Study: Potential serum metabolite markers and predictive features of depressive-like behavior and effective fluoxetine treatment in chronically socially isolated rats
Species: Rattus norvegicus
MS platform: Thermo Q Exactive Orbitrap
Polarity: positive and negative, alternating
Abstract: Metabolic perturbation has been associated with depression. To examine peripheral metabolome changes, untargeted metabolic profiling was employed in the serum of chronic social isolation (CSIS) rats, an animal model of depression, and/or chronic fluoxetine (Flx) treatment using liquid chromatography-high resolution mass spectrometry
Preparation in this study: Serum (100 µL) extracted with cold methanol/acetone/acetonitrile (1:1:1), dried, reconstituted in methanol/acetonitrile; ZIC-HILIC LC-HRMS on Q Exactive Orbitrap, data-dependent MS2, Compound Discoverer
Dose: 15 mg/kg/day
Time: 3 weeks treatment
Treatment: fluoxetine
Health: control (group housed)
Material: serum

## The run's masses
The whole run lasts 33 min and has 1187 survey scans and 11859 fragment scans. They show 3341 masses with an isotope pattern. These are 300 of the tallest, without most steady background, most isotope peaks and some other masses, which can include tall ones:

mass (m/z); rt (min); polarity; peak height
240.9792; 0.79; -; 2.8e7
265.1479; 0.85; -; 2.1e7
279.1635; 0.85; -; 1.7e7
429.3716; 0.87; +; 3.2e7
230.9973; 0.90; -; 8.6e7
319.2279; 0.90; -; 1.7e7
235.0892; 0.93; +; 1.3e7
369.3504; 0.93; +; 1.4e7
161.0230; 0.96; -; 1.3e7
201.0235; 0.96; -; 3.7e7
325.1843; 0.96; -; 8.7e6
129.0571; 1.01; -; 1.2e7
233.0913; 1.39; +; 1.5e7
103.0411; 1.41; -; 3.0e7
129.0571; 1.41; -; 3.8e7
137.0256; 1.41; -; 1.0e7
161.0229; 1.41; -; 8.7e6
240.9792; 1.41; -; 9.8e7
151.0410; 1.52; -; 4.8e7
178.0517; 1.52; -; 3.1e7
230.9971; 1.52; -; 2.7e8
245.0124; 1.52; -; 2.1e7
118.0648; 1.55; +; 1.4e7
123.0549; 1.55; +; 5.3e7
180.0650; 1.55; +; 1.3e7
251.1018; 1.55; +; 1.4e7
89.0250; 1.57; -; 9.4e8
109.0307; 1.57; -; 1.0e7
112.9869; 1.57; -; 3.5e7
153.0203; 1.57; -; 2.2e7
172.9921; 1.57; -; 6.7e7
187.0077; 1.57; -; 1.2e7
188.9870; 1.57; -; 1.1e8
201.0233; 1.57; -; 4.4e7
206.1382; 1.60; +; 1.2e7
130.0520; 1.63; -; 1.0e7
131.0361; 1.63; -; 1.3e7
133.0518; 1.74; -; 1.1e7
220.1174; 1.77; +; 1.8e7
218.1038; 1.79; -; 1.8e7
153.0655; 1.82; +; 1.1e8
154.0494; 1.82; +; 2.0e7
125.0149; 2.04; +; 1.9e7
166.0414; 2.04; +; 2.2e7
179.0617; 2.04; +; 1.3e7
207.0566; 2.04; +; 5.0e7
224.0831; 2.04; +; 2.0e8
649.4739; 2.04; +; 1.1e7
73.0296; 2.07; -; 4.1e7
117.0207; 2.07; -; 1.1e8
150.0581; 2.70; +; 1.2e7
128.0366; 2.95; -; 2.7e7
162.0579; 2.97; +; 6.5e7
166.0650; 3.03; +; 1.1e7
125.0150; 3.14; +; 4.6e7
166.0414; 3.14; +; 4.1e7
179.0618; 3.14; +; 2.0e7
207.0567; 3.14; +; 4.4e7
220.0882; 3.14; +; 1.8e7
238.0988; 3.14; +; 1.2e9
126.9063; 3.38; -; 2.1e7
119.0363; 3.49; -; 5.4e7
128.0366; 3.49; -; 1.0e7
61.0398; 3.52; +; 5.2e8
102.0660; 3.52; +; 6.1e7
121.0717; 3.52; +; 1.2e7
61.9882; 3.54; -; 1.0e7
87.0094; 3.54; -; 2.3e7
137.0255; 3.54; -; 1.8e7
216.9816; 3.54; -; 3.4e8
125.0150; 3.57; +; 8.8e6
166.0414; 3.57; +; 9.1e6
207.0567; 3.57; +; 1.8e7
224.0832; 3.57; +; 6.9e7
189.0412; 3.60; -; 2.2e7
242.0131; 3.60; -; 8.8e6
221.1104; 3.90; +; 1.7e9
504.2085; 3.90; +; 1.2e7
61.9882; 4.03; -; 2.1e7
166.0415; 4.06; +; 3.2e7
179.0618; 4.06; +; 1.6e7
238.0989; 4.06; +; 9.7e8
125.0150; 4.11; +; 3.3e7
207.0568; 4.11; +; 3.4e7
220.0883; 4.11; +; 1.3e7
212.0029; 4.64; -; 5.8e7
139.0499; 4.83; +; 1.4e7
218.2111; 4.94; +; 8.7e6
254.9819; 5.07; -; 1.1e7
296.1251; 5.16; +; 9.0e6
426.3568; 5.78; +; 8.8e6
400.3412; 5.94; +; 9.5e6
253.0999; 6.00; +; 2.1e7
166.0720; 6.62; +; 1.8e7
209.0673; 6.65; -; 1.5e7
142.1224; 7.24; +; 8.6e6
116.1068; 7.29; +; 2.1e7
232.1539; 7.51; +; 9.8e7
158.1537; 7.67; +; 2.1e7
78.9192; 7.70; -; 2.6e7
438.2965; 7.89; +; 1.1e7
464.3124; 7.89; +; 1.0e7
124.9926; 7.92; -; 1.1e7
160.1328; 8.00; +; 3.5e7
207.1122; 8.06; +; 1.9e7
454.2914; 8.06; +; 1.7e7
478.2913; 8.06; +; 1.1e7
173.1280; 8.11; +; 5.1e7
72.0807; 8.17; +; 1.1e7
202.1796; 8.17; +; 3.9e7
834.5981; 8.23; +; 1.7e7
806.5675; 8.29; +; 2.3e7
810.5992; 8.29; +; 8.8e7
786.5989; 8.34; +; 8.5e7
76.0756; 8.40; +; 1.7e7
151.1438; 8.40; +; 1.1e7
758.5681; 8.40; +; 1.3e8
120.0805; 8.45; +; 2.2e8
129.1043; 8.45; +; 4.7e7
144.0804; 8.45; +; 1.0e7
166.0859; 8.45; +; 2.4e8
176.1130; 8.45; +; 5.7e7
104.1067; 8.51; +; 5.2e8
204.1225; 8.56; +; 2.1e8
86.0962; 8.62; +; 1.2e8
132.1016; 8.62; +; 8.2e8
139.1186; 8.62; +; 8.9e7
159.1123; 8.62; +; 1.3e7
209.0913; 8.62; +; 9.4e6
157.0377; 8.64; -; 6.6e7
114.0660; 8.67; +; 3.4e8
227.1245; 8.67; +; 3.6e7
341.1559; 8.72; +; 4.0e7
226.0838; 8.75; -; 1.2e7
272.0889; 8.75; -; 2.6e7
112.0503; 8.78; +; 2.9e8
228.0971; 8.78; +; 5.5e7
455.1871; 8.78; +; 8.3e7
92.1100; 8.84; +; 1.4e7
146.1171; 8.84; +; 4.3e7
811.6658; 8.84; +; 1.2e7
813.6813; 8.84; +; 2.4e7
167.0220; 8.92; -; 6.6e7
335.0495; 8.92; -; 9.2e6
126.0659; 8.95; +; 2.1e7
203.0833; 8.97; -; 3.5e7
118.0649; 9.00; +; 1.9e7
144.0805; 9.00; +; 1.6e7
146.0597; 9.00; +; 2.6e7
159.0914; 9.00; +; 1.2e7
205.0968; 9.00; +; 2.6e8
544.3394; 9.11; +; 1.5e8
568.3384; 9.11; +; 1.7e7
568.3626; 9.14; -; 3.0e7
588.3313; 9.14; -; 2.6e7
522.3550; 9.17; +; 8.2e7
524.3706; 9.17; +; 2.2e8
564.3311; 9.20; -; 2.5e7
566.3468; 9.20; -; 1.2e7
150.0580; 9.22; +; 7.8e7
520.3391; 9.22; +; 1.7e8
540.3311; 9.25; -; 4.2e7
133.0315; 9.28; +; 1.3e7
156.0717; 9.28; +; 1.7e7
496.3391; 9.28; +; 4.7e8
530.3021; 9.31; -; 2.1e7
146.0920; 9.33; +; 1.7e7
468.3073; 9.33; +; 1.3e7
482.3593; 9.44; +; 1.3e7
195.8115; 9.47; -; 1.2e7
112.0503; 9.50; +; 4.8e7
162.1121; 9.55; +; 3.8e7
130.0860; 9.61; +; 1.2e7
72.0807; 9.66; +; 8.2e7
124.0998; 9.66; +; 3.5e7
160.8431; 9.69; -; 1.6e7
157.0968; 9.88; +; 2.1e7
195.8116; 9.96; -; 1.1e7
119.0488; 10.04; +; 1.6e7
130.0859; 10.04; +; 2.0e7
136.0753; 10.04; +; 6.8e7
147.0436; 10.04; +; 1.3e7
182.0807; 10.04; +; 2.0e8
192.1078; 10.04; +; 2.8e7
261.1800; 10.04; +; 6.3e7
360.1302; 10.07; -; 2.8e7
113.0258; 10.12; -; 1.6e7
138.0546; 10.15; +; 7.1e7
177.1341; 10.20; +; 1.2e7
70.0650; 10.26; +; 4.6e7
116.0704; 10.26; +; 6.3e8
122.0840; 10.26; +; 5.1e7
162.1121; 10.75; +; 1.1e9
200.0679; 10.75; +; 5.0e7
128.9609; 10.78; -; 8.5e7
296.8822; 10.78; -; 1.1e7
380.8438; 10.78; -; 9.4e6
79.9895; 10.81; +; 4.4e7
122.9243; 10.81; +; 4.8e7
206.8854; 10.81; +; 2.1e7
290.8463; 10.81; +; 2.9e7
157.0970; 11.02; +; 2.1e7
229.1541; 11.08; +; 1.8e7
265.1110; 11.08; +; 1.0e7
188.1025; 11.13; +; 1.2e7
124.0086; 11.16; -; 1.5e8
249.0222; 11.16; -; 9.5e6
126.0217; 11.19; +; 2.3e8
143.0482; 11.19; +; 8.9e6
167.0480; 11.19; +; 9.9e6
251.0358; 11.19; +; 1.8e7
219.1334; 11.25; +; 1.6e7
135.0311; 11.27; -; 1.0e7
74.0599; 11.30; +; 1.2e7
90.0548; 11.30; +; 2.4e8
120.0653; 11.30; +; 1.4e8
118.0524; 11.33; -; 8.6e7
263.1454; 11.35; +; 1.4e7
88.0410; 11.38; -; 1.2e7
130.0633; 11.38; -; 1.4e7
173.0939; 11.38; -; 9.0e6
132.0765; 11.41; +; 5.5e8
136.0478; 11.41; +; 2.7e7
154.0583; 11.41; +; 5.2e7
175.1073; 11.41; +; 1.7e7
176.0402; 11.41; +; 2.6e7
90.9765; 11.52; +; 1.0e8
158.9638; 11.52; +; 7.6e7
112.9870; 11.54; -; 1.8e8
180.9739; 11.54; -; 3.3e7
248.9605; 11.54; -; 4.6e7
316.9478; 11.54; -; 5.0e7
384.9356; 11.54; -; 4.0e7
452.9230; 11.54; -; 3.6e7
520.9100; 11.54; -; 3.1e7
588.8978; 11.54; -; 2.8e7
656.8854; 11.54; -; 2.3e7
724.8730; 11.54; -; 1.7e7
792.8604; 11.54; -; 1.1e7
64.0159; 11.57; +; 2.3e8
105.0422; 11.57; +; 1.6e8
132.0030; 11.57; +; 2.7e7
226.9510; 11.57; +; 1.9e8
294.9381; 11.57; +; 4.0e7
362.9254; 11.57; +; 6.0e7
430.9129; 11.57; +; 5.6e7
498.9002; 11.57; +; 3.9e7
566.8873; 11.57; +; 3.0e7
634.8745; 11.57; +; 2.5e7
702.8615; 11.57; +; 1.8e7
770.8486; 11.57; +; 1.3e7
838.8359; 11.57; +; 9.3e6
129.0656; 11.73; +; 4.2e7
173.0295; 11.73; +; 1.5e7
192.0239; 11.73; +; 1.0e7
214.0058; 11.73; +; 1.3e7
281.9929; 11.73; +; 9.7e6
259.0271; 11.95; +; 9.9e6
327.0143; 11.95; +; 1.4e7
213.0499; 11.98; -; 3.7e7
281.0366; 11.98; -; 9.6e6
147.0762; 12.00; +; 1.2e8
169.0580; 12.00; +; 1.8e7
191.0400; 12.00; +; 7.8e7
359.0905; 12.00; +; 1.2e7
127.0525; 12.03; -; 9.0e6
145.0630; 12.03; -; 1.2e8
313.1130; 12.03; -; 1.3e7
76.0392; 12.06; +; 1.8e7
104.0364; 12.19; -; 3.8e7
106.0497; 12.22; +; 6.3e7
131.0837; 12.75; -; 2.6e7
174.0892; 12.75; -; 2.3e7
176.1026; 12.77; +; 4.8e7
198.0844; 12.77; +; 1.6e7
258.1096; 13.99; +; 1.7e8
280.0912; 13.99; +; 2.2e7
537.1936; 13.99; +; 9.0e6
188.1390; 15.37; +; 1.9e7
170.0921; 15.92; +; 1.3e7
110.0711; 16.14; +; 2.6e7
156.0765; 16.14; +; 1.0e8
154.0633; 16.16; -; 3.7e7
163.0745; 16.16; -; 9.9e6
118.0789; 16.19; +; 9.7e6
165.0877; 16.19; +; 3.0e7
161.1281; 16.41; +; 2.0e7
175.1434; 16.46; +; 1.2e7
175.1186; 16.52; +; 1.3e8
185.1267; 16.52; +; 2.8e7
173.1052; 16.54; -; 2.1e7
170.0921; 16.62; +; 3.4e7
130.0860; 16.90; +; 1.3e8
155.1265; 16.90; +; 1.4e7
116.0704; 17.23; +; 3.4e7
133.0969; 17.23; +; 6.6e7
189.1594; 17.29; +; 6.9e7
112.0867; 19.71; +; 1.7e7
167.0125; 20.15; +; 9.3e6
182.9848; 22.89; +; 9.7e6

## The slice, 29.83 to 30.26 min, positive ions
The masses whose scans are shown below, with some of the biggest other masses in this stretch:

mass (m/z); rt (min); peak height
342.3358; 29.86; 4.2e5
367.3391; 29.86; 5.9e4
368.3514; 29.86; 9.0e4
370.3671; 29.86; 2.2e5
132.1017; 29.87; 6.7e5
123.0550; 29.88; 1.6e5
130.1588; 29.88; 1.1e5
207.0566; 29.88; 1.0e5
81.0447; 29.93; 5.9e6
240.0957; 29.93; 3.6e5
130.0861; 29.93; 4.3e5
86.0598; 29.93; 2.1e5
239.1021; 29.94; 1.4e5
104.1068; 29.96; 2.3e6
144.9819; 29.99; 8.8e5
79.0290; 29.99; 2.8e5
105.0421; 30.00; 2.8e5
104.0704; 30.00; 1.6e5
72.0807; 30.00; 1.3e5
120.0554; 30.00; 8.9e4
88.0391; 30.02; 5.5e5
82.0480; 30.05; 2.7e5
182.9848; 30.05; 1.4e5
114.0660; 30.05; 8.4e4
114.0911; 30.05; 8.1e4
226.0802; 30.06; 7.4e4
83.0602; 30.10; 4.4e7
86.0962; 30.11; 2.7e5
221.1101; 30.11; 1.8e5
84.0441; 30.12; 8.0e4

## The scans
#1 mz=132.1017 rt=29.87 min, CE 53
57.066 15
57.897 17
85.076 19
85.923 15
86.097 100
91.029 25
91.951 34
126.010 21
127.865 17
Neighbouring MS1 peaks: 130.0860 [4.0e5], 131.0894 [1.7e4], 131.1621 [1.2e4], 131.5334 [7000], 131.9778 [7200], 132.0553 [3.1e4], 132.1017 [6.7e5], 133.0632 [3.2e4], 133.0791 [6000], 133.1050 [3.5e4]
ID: Likely formula C6H13NO2 ([M+H]+, ion C6H14NO2+). Some main peaks are unassigned, so the spectrum may be mixed.

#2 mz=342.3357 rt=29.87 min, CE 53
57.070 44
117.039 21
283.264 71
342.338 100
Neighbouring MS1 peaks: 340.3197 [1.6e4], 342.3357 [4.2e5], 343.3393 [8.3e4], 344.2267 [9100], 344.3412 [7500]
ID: [M]+ of C21H44NO2; a weak lead is hexadecanoylcholine, CCCCCCCCCCCCCCCC(=O)OCC[N+](C)(C)C or something close to it.
Candidates for C21H44NO2 [M]+, with the chance of each: hexadecanoylcholine, CCCCCCCCCCCCCCCC(=O)OCC[N+](C)(C)C 36%; something else 64%
Annotated peaks: 57.070: C4H9+; 283.264: C18H35O2+ (loss of C3H9N); 342.338: C21H44NO2+ (precursor)

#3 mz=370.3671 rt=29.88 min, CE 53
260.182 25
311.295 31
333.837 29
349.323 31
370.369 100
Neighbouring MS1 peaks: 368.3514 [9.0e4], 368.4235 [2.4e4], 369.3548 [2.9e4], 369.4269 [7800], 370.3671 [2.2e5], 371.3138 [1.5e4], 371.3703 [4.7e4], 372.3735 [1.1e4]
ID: Tentative composition C23H48NO2+.

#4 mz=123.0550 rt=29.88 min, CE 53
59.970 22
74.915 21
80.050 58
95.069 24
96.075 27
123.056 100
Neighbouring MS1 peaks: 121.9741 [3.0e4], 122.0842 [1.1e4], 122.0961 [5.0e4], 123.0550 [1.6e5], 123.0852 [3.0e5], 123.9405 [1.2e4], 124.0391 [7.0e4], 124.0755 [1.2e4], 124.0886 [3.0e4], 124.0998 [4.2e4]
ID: [M+H]+ of C6H6N2O; a weak lead is Isonicotinamide, NC(=O)c1ccncc1 or something close to it. The spectrum may be mixed.

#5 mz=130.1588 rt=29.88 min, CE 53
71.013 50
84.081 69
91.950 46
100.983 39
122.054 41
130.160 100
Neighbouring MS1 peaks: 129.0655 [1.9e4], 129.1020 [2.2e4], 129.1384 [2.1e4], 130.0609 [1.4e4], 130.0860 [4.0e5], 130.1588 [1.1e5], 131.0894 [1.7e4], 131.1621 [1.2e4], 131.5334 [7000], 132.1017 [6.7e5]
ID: Tentative composition C8H20N+. Some main peaks are unassigned, so the spectrum may be mixed. The spectrum may be mixed.

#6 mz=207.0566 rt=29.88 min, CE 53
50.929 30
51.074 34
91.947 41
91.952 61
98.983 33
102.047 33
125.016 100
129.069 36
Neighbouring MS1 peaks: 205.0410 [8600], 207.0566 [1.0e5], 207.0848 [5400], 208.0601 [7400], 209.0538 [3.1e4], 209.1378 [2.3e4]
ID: The ion is C12H12ClO+. This ion alone may not settle the call. Some main peaks are unassigned, so the spectrum may be mixed.

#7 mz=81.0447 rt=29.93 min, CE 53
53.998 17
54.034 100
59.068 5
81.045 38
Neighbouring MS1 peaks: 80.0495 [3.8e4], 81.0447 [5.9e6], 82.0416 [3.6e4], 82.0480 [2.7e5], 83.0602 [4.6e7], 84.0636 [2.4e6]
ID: The ion is C4H5N2+.
Candidates for C4H4N2 [M+H]+, with the chance of each: Pyrimidine, c1cncnc1 37%; Pyrazine, c1cnccn1 16%; Pyridazine, c1ccnnc1 5%; something else 42%
Annotated peaks: 54.034: C3H4N+ (loss of HCN); 81.045: C4H5N2+ (precursor)

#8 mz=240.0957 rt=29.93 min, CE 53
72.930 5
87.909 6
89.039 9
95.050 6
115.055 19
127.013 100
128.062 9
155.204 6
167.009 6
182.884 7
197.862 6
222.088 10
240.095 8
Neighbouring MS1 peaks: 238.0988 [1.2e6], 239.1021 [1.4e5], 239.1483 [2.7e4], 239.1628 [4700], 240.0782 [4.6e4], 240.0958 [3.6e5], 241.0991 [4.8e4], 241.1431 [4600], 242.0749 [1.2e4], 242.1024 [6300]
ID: The ion is C13H17ClNO+. What was isolated is the M+2 isotope of that ion.

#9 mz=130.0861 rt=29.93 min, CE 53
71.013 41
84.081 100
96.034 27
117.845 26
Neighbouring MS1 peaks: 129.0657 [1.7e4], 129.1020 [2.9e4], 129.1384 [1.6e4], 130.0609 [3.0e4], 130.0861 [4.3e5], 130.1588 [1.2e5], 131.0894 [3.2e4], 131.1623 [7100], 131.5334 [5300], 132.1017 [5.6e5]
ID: Likely formula C6H11NO2 ([M+H]+, ion C6H12NO2+).
Candidates for C6H11NO2 [M+H]+, with the chance of each: cycloleucine, NC1(C(=O)O)CCCC1 13%; Pipecolic acid, O=C(O)C1CCCCN1 4%; something else 83%
Annotated peaks: 71.013: C3H3O2+ (loss of C3H9N); 84.081: C5H10N+ (loss of CH2O2)

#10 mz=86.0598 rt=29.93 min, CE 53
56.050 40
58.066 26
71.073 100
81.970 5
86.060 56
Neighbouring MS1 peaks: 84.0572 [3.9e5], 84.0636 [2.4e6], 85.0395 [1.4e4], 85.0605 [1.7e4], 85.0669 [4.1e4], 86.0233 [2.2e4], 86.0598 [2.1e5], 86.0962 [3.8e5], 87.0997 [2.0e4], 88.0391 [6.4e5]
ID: Likely formula C4H7NO ([M+H]+, ion C4H8NO+). The spectrum may be mixed.

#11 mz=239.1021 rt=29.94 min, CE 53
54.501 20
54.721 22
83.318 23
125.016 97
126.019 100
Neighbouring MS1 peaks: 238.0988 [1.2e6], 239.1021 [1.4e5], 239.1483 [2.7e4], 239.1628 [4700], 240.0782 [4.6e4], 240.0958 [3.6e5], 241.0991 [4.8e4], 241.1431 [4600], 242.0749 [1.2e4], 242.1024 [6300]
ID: The ion is C13H17ClNO+. What was isolated is the M+1 isotope of that ion.

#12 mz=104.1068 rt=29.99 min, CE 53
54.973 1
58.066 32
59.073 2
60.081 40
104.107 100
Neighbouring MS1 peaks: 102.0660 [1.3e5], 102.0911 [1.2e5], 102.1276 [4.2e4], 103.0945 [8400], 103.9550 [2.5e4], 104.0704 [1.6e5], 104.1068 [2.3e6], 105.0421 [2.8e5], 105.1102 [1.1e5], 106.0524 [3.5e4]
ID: C5H14NO, seen as [M]+; assigned to Choline, C[N+](C)(C)CCO. Class: Organonitrogen compounds.
Candidates for C5H14NO [M]+, with the chance of each: Choline, C[N+](C)(C)CCO 92%; something else 8%
Annotated peaks: 58.066: C3H8N+ dimethyliminium; 60.081: C3H10N+ protonated trimethylamine; 104.107: C5H14NO+ (precursor)

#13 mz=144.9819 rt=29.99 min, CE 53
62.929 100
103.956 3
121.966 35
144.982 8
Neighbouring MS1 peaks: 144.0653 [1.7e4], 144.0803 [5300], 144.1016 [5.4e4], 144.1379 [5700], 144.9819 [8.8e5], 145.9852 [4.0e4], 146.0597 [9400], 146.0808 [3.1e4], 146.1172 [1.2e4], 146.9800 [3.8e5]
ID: Reads as inorganic or metal-containing ion.

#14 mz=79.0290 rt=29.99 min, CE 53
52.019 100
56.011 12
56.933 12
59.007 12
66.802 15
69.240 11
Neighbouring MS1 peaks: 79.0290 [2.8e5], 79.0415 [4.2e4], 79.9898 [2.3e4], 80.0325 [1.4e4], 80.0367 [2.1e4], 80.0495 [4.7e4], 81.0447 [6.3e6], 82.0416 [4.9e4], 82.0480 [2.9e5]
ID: Tentative composition C4H3N2+.
Candidates for C4H2N2 [M+H]+, with the chance of each: fumaronitrile, N#CC=CC#N 13%; something else 87%
Annotated peaks: 52.019: C3H2N+ (loss of HCN)

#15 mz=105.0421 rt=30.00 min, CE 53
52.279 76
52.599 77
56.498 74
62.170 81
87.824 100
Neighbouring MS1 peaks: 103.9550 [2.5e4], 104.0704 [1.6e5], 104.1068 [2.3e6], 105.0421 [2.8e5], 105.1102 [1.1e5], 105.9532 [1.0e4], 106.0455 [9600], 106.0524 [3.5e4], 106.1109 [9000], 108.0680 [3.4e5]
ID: The ion is C4H6N2Na+. This ion alone may not settle the call. Some main peaks are unassigned, so the spectrum may be mixed.

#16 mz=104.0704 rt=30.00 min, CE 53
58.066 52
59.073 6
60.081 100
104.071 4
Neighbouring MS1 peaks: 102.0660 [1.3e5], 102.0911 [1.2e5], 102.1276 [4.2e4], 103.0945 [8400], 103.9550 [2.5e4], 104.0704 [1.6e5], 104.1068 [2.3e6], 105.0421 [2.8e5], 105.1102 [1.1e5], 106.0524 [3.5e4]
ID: Likely formula C4H9NO2 ([M+H]+, ion C4H10NO2+). The spectrum may be mixed.
Annotated peaks: 58.066: C3H8N+ (loss of CH2O2); 60.081: C3H10N+ (loss of CO2); 104.071: C4H10NO2+ (precursor)

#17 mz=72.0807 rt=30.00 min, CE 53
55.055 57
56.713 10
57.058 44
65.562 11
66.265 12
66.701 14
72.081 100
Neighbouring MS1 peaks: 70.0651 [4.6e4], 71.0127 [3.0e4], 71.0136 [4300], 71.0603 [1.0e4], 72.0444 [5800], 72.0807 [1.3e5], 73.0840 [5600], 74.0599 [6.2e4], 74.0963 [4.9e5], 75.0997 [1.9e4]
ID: Likely formula C4H9N ([M+H]+, ion C4H10N+).
Candidates, with the chance of each: Pyrrolidine, C1CCNC1 as [M+H]+ 26%; 1-amino-2-methylpropan-2-ol, CC(C)(O)CN as [M+H-H2O]+ 5%; something else 69%
Annotated peaks: 55.055: C4H7+ (loss of NH3); 72.081: C4H10N+ (precursor)

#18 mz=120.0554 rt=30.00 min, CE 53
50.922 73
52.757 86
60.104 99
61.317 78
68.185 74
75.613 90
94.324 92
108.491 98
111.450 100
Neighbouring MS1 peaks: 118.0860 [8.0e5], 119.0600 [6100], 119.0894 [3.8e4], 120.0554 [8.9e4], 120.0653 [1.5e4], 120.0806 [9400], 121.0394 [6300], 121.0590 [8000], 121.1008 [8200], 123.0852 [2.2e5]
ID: Tentative composition C6H6N3+. A better scan would help confirm this. Some main peaks are unassigned, so the spectrum may be mixed.

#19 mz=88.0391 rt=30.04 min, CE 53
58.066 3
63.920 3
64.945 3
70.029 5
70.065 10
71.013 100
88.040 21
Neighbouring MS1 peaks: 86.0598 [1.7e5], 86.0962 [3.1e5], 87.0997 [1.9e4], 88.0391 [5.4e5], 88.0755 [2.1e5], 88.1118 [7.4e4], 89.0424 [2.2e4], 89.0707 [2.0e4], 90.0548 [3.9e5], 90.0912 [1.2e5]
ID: The ion is C3H6NO2+.
Annotated peaks: 70.029: C3H4NO+ (loss of H2O); 71.013: C3H3O2+ (loss of NH3); 88.040: C3H6NO2+ (precursor)

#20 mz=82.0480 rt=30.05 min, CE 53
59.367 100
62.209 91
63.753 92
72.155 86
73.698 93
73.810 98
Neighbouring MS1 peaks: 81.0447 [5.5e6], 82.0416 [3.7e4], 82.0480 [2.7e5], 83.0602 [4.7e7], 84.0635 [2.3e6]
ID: The ion is C4H5N2+. What was isolated is the M+1 isotope of that ion.

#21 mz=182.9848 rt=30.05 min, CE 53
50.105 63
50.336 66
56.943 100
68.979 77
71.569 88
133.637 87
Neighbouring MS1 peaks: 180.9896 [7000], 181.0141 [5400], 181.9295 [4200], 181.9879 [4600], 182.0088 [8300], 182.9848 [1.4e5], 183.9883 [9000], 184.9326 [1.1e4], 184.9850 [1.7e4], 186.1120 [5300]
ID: Reads as inorganic or metal-containing ion. A better scan would help confirm this.

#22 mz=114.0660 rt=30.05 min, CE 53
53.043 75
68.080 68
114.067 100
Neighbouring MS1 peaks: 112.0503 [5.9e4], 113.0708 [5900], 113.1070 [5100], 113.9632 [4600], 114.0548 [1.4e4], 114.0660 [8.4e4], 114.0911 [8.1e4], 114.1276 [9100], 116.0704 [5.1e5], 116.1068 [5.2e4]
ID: Tentative composition C4H8N3O+. A better scan would help confirm this. The spectrum may be mixed.

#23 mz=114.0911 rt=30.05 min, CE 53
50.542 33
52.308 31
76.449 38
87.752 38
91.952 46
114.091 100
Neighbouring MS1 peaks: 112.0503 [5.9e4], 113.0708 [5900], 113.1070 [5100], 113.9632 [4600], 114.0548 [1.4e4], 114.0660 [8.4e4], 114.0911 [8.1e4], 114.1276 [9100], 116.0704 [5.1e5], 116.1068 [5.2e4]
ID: Tentative composition C6H12NO+. A better scan would help confirm this. Some main peaks are unassigned, so the spectrum may be mixed. The spectrum may be mixed.

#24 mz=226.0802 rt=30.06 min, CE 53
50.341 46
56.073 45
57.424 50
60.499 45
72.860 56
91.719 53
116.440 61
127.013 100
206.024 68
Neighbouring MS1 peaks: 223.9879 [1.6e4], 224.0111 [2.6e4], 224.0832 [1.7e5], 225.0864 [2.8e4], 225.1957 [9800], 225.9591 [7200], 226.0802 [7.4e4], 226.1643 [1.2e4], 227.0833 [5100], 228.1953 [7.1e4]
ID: The ion is C12H15ClNO+. What was isolated is the M+2 isotope of that ion.

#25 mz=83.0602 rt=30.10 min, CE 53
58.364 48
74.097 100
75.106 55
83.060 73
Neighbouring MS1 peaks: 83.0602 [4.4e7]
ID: The ion is C4H7N2+. A better scan would help confirm this. Some main peaks are unassigned, so the spectrum may be mixed.

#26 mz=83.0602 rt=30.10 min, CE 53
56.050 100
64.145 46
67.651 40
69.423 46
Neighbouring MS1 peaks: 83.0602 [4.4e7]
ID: The ion is C4H7N2+. A better scan would help confirm this. Some main peaks are unassigned, so the spectrum may be mixed.

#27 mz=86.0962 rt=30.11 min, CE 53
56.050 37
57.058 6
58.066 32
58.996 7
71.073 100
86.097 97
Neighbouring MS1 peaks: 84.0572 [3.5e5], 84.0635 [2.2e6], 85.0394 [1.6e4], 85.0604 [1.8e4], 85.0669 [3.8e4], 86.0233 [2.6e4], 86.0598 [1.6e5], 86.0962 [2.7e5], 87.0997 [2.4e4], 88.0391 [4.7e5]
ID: The ion is C5H12N+. Class: Organonitrogen compounds.
Annotated peaks: 56.050: C3H6N+ (loss of C2H6); 58.066: C3H8N+ (loss of C2H4); 86.097: C5H12N+ (precursor)

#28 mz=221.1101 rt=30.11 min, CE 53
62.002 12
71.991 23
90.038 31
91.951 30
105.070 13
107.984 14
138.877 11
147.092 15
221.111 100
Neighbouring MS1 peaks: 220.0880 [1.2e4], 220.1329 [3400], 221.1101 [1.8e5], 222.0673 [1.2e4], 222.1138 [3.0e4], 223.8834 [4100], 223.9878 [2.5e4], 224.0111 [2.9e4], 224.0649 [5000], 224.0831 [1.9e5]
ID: Likely Xylazine, Cc1cccc(C)c1NC1=NCCCS1 or a close isomer (C12H16N2S, [M+H]+). Class: Benzene and substituted derivatives.
Candidates for C12H16N2S [M+H]+, with the chance of each: Xylazine, Cc1cccc(C)c1NC1=NCCCS1 44%; something else 56%
Annotated peaks: 62.002: C4N+; 71.991: C2H2NS+; 90.038: C3H8NS+; 105.070: C8H9+; 147.092: C9H11N2+ (loss of C3H6S); 221.111: C12H17N2S+ (precursor)

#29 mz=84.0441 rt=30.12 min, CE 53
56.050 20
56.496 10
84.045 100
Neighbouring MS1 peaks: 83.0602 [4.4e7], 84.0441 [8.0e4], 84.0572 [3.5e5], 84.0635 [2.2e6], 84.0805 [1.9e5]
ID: Likely formula C4H5NO ([M+H]+, ion C4H6NO+). A better scan would help confirm this. The spectrum may be mixed.
Annotated peaks: 56.050: C3H6N+ (loss of CO); 84.045: C4H6NO+ (precursor)

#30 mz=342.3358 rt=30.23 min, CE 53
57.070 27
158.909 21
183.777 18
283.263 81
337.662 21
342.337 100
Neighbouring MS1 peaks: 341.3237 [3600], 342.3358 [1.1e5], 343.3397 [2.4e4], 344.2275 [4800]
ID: The ion is C21H44NO2+.
Annotated peaks: 57.070: C4H9+; 283.263: C18H35O2+ (loss of C3H9N); 342.337: C21H44NO2+ (precursor)

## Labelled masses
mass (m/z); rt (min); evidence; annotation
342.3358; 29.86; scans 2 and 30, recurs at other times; tentatively hexadecanoylcholine or an isomer, C21H44NO2 [M]+ (perhaps background, or a peak's tail)
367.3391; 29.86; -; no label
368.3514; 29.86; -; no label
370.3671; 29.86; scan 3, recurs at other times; tentatively C23H48NO2+ (perhaps background, or a peak's tail)
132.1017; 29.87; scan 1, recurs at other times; probably C6H13NO2 [M+H]+ (the spectrum may be mixed) (perhaps background, or a peak's tail)
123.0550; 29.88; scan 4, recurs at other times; tentatively Isonicotinamide or an isomer, C6H6N2O [M+H]+ (the spectrum may be mixed) (perhaps background, or a peak's tail)
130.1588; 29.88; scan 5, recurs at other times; tentatively C8H20N+ (the spectrum may be mixed) (perhaps background, or a peak's tail)
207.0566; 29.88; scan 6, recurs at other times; probably C12H12ClO+ (the spectrum may be mixed) (perhaps background, or a peak's tail)
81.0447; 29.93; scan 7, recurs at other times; C4H5N2+ (perhaps background, or a peak's tail)
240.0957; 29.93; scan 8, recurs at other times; perhaps an isotope peak of C13H17ClNO+ (perhaps background, or a peak's tail)
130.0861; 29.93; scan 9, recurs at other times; probably C6H11NO2 [M+H]+ (perhaps background, or a peak's tail)
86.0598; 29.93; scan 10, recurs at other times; probably C4H7NO [M+H]+ (the spectrum may be mixed) (perhaps background, or a peak's tail)
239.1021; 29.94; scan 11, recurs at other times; perhaps an isotope peak of C13H17ClNO+ (perhaps background, or a peak's tail)
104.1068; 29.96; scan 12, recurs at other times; Choline, C5H14NO [M]+ (perhaps background, or a peak's tail)
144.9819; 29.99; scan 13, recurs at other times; probably an inorganic or metal-containing ion (perhaps background, or a peak's tail)
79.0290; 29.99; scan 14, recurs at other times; tentatively C4H3N2+ (perhaps background, or a peak's tail)
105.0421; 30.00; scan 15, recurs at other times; probably C4H6N2Na+ (the spectrum may be mixed) (perhaps background, or a peak's tail)
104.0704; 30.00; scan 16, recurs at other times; probably C4H9NO2 [M+H]+ (the spectrum may be mixed) (perhaps background, or a peak's tail)
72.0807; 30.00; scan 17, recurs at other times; probably C4H9N [M+H]+ (perhaps background, or a peak's tail)
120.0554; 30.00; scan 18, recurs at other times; tentatively C6H6N3+ (the spectrum may be mixed) (perhaps background, or a peak's tail)
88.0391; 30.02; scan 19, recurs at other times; C3H6NO2+ (perhaps background, or a peak's tail)
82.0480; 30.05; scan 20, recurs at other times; perhaps an isotope peak of C4H5N2+ (perhaps background, or a peak's tail)
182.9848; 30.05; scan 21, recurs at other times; probably an inorganic or metal-containing ion (perhaps background, or a peak's tail)
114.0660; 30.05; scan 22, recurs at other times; tentatively C4H8N3O+ (the spectrum may be mixed) (perhaps background, or a peak's tail)
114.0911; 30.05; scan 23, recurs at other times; tentatively C6H12NO+ (the spectrum may be mixed) (perhaps background, or a peak's tail)
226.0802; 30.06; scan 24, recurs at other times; perhaps an isotope peak of C12H15ClNO+ (perhaps background, or a peak's tail)
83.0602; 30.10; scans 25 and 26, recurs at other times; probably C4H7N2+ (the spectrum may be mixed) (perhaps background, or a peak's tail)
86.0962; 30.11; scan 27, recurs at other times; C5H12N+ (perhaps background, or a peak's tail)
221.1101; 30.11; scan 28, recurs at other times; likely Xylazine or an isomer, C12H16N2S [M+H]+ (perhaps background, or a peak's tail)
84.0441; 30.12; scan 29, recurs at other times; probably C4H5NO [M+H]+ (the spectrum may be mixed) (perhaps background, or a peak's tail)